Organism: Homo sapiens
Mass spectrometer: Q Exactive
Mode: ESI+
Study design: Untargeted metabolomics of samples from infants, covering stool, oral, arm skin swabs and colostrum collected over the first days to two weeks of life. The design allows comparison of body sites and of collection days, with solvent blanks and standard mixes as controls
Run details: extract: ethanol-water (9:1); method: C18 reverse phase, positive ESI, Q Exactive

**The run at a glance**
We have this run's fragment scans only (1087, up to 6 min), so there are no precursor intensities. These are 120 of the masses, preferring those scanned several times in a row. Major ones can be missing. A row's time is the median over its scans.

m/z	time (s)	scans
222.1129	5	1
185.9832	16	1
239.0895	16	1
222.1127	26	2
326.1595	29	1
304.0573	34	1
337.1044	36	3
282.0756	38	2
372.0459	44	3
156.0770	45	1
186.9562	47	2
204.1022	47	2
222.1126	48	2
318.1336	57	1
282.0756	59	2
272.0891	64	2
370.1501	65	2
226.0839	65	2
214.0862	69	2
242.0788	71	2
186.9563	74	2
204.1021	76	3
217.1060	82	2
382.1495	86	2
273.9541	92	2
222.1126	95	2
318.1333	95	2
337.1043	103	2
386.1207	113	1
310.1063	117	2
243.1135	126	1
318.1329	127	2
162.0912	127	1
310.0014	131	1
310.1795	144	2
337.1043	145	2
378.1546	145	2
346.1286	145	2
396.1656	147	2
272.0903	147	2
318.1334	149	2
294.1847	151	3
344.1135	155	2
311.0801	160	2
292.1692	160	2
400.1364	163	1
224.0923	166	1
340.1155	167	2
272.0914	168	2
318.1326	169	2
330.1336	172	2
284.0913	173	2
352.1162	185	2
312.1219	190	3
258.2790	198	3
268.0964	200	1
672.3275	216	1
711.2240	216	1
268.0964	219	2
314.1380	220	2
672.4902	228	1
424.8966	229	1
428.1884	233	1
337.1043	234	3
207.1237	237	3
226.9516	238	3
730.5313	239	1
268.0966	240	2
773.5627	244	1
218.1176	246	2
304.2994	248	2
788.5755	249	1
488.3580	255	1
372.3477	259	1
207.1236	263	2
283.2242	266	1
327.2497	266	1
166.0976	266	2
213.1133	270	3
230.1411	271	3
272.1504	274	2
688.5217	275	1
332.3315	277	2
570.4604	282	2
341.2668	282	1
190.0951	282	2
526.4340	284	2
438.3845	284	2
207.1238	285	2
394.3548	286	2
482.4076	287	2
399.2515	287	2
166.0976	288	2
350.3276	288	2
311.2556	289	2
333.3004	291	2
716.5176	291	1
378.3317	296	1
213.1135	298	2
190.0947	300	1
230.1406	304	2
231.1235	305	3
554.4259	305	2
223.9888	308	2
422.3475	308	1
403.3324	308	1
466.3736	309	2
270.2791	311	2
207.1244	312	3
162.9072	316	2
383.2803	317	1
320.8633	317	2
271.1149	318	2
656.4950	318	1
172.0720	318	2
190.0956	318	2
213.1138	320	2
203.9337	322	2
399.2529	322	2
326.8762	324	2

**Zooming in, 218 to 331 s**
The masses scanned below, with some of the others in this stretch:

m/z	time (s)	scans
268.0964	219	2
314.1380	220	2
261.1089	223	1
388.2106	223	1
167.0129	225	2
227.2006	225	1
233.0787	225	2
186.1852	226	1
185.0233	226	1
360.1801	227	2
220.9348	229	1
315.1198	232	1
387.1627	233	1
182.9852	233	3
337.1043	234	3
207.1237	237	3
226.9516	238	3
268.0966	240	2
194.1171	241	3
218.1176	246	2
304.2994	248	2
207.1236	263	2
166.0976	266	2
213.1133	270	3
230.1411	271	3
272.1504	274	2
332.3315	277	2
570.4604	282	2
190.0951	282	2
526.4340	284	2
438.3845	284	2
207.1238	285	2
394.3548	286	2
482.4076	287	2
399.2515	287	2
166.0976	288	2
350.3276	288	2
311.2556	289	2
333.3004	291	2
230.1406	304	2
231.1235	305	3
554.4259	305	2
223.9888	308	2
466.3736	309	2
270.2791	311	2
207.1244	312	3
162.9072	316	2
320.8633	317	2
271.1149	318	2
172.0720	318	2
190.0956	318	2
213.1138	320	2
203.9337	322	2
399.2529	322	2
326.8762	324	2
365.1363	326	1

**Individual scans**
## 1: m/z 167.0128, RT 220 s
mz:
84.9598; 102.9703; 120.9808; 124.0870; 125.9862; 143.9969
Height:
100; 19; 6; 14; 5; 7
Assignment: Likely inorganic or metal-containing ion. Confidence 0.80.

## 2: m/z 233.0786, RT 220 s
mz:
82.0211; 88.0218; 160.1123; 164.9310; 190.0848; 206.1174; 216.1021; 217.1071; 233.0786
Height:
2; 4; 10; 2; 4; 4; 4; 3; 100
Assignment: Composition C11H14NaO4+; not identified further. Another ion of the same compound would help confirm this.

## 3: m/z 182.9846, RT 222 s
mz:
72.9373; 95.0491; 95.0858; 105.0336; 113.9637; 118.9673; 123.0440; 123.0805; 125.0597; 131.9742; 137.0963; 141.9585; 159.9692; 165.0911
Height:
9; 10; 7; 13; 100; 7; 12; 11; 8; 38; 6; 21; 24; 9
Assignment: Likely iron adduct ion: FeC5H7N2O2+. A better scan would help confirm this. Confidence 0.81.

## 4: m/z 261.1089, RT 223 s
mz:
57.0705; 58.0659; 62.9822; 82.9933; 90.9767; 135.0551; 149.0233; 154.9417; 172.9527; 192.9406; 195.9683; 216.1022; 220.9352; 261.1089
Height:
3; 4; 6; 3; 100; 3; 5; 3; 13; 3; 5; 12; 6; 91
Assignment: Composition C13H18NaO4+; not identified further. Another ion of the same compound would help confirm this. Some main peaks are unassigned, so the spectrum may be mixed.

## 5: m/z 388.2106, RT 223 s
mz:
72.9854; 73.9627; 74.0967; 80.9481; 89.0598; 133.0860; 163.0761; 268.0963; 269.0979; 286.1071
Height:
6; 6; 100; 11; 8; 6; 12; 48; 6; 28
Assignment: Fragments: 286.1071 C16H16NO4+, 163.0761 C10H11O2+, 74.0967 C4H12N+. Tentative composition C22H30NO5+. Confidence 0.68.

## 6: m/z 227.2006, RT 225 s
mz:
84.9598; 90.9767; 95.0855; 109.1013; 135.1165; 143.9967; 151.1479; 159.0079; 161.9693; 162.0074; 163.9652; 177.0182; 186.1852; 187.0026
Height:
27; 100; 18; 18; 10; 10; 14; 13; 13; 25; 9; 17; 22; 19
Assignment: Peaks explained: 109.1013 C8H13+, 95.0855 C7H11+. Likely formula C14H26O2 ([M+H]+, ion C14H27O2+). Some main peaks are unassigned, so the spectrum may be mixed.

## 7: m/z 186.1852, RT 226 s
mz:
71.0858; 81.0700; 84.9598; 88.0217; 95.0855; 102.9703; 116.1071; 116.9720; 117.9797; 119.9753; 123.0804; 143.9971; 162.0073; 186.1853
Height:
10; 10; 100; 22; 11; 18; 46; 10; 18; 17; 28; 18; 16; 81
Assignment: Likely formula C11H23NO ([M+H]+, ion C11H24NO+). Some main peaks are unassigned, so the spectrum may be mixed.

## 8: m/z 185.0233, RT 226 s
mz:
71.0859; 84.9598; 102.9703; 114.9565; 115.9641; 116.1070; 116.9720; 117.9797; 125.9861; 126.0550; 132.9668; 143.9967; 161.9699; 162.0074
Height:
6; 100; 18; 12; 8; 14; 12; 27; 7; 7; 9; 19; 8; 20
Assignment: Likely inorganic or metal-containing ion. Confidence 0.80.

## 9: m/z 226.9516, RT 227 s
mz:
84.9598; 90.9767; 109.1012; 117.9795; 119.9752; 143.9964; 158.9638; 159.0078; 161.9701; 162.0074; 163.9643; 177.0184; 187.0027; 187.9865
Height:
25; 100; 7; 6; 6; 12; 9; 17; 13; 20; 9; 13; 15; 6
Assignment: Likely salt cluster ion. Confidence 0.94.

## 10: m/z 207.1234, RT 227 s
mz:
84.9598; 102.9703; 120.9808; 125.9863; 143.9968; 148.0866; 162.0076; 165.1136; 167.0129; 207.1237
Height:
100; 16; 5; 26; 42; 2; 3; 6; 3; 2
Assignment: Tentative composition C10H15N4O+. This spectrum alone may not be enough to confirm it. Some main peaks are unassigned, so the spectrum may be mixed.

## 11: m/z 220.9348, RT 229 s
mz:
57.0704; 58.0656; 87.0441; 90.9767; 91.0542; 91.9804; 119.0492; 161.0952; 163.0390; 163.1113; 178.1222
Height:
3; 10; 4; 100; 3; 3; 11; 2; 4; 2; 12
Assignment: Likely inorganic or metal-containing ion. A better scan would help confirm this. Confidence 0.77.

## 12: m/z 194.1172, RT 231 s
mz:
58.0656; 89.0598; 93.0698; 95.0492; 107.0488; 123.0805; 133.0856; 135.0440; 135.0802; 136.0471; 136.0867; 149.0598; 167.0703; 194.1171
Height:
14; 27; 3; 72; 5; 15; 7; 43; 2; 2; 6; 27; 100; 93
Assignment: Mass differences fit C2H7N to 149.0598, C3H9N to 135.0440. Peaks explained: 135.0440 C8H7O2+, 95.0492 C6H7O+. Tentative composition C11H16NO2+. Confidence 0.87.

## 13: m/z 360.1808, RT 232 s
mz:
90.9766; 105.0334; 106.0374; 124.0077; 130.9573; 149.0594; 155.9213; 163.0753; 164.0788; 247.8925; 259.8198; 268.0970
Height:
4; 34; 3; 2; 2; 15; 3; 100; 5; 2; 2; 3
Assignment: Assigned product ions: 163.0753 C10H11O2+, 149.0594 C9H9O2+, 105.0334 C7H5O+. Tentatively Di(propylene glycol) dibenzoate, CC(COCC(C)OC(=O)c1ccccc1)OC(=O)c1ccccc1 (C20H22O5, [M+NH4]+). Confidence 0.61. Class: Benzene and substituted derivatives.
Ranked candidates for C20H22O5 [M+NH4]+: 61% Di(propylene glycol) dibenzoate, CC(COCC(C)OC(=O)c1ccccc1)OC(=O)c1ccccc1 | 14% 2-(2-benzoyloxypropoxy)propyl benzoate, CC(COC(=O)c1ccccc1)OCC(C)OC(=O)c1ccccc1 | 6% 2-(1-benzoyloxypropan-2-yloxy)propyl benzoate, CC(COC(=O)c1ccccc1)OC(C)COC(=O)c1ccccc1 | 4% 3-(3-benzoyloxypropoxy)propyl benzoate, O=C(OCCCOCCCOC(=O)c1ccccc1)c1ccccc1 | 15% something else

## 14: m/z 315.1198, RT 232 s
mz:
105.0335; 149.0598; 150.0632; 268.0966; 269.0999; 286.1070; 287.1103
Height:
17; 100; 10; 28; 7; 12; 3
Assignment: Not annotated.

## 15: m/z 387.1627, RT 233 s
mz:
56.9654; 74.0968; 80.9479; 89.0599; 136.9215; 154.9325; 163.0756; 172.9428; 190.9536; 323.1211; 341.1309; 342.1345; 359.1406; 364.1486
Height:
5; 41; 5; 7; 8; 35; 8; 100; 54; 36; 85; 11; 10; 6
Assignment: Small ions: 89.0599 C4H9O2+, 74.0968 C4H12N+.

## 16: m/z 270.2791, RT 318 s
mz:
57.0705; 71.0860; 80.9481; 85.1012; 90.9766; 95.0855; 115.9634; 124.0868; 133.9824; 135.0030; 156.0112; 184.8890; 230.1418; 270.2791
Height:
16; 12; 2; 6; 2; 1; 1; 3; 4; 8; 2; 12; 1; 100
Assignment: Fragments: 95.0855 C7H11+, 85.1012 C6H13+, 71.0860 C5H11+, 57.0705 C4H9+. Tentative composition C17H36NO+. Confidence 0.88.

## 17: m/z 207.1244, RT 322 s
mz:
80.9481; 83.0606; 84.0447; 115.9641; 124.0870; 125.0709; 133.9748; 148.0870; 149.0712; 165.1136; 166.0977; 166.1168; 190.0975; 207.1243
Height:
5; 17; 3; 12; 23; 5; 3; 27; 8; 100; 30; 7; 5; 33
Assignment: Mass differences fit C2H2O to 165.1136. Assigned product ions: 166.0977 C8H12N3O+, 165.1136 C8H13N4+. Likely formula C10H14N4O ([M+H]+, ion C10H15N4O+). Confidence 0.78.

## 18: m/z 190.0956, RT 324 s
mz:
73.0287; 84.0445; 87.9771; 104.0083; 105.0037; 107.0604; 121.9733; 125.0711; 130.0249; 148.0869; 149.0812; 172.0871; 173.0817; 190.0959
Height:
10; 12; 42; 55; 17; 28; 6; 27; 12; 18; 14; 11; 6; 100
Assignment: Small ions: 84.0445 C4H6NO+. Often a marker: 84.0445 (glutamate or glutamine fragment); isomers are possible.

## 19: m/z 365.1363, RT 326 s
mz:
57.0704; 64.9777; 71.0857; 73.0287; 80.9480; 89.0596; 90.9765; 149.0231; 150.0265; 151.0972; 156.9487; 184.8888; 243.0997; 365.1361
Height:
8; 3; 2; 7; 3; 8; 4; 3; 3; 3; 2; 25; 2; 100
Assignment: Tentative composition C20H22NaO5+. Another ion of the same compound would help confirm this.

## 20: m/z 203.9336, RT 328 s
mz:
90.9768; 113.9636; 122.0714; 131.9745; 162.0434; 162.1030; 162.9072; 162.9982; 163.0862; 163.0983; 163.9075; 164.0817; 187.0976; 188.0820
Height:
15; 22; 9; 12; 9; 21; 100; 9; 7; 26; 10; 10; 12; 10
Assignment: Likely inorganic or metal-containing ion. A better scan would help confirm this. Confidence 0.78.

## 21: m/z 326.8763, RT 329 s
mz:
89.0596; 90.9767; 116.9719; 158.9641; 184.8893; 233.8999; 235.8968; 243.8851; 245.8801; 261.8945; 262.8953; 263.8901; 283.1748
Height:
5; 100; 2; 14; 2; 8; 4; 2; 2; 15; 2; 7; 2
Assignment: Likely inorganic or metal-containing ion. Confidence 0.80.

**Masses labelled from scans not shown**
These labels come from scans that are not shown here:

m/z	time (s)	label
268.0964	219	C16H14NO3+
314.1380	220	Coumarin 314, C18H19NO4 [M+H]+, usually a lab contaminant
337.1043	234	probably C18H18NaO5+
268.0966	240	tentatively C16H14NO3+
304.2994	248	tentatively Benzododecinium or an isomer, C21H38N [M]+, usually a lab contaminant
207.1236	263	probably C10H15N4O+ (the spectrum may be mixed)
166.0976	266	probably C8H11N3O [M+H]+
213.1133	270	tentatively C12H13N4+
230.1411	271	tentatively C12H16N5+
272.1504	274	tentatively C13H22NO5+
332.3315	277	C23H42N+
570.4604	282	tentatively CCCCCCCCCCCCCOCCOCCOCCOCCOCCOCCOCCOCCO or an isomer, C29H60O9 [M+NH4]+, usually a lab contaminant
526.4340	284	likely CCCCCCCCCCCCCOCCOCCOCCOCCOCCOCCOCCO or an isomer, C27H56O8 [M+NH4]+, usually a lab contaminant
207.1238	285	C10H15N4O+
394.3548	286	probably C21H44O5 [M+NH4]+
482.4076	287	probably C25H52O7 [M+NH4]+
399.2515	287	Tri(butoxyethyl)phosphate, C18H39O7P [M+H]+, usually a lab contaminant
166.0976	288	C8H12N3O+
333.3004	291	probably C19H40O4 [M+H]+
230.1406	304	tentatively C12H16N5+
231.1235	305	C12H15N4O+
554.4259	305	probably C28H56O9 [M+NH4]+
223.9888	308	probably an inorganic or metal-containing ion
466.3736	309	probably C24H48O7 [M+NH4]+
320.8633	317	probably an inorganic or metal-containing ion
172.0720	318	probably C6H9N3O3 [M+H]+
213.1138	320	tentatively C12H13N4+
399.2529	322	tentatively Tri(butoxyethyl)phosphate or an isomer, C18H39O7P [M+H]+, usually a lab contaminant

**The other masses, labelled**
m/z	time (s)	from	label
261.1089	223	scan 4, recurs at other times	probably C13H18NaO4+ (the spectrum may be mixed) (perhaps background, or a peak's tail)
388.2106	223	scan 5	tentatively C22H30NO5+
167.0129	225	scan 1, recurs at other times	probably an inorganic or metal-containing ion (perhaps background, or a peak's tail)
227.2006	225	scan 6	probably C14H26O2 [M+H]+ (the spectrum may be mixed)
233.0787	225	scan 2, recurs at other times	probably C11H14NaO4+ (perhaps background, or a peak's tail)
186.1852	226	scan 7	probably C11H23NO [M+H]+ (the spectrum may be mixed)
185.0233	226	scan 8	probably an inorganic or metal-containing ion
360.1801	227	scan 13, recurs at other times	tentatively Di(propylene glycol) dibenzoate, C20H22O5 [M+NH4]+, usually a lab contaminant (perhaps background, or a peak's tail)
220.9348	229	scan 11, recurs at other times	probably an inorganic or metal-containing ion (perhaps background, or a peak's tail)
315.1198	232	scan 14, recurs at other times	unknown (perhaps background, or a peak's tail)
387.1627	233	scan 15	unknown
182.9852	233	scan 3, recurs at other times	probably an iron adduct ion (perhaps background, or a peak's tail)
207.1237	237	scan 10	tentatively C10H15N4O+ (the spectrum may be mixed)
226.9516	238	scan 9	probably a salt cluster ion
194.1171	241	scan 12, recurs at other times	tentatively C11H16NO2+ (perhaps background, or a peak's tail)
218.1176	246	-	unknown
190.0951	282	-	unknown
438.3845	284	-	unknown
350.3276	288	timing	probably [M+NH4]+ of the molecule that gives 333.3004 (C19H40O4)
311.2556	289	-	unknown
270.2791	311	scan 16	tentatively C17H36NO+
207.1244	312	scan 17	probably C10H14N4O [M+H]+
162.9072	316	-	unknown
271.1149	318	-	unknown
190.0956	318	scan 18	unknown
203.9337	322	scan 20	probably an inorganic or metal-containing ion
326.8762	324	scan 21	probably an inorganic or metal-containing ion
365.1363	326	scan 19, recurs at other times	tentatively C20H22NaO5+ (perhaps background, or a peak's tail)

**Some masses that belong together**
- At 291 s, 2 masses probably come from one molecule, C19H40O4: 333.3004 [M+H]+ and 350.3276 [M+NH4]+.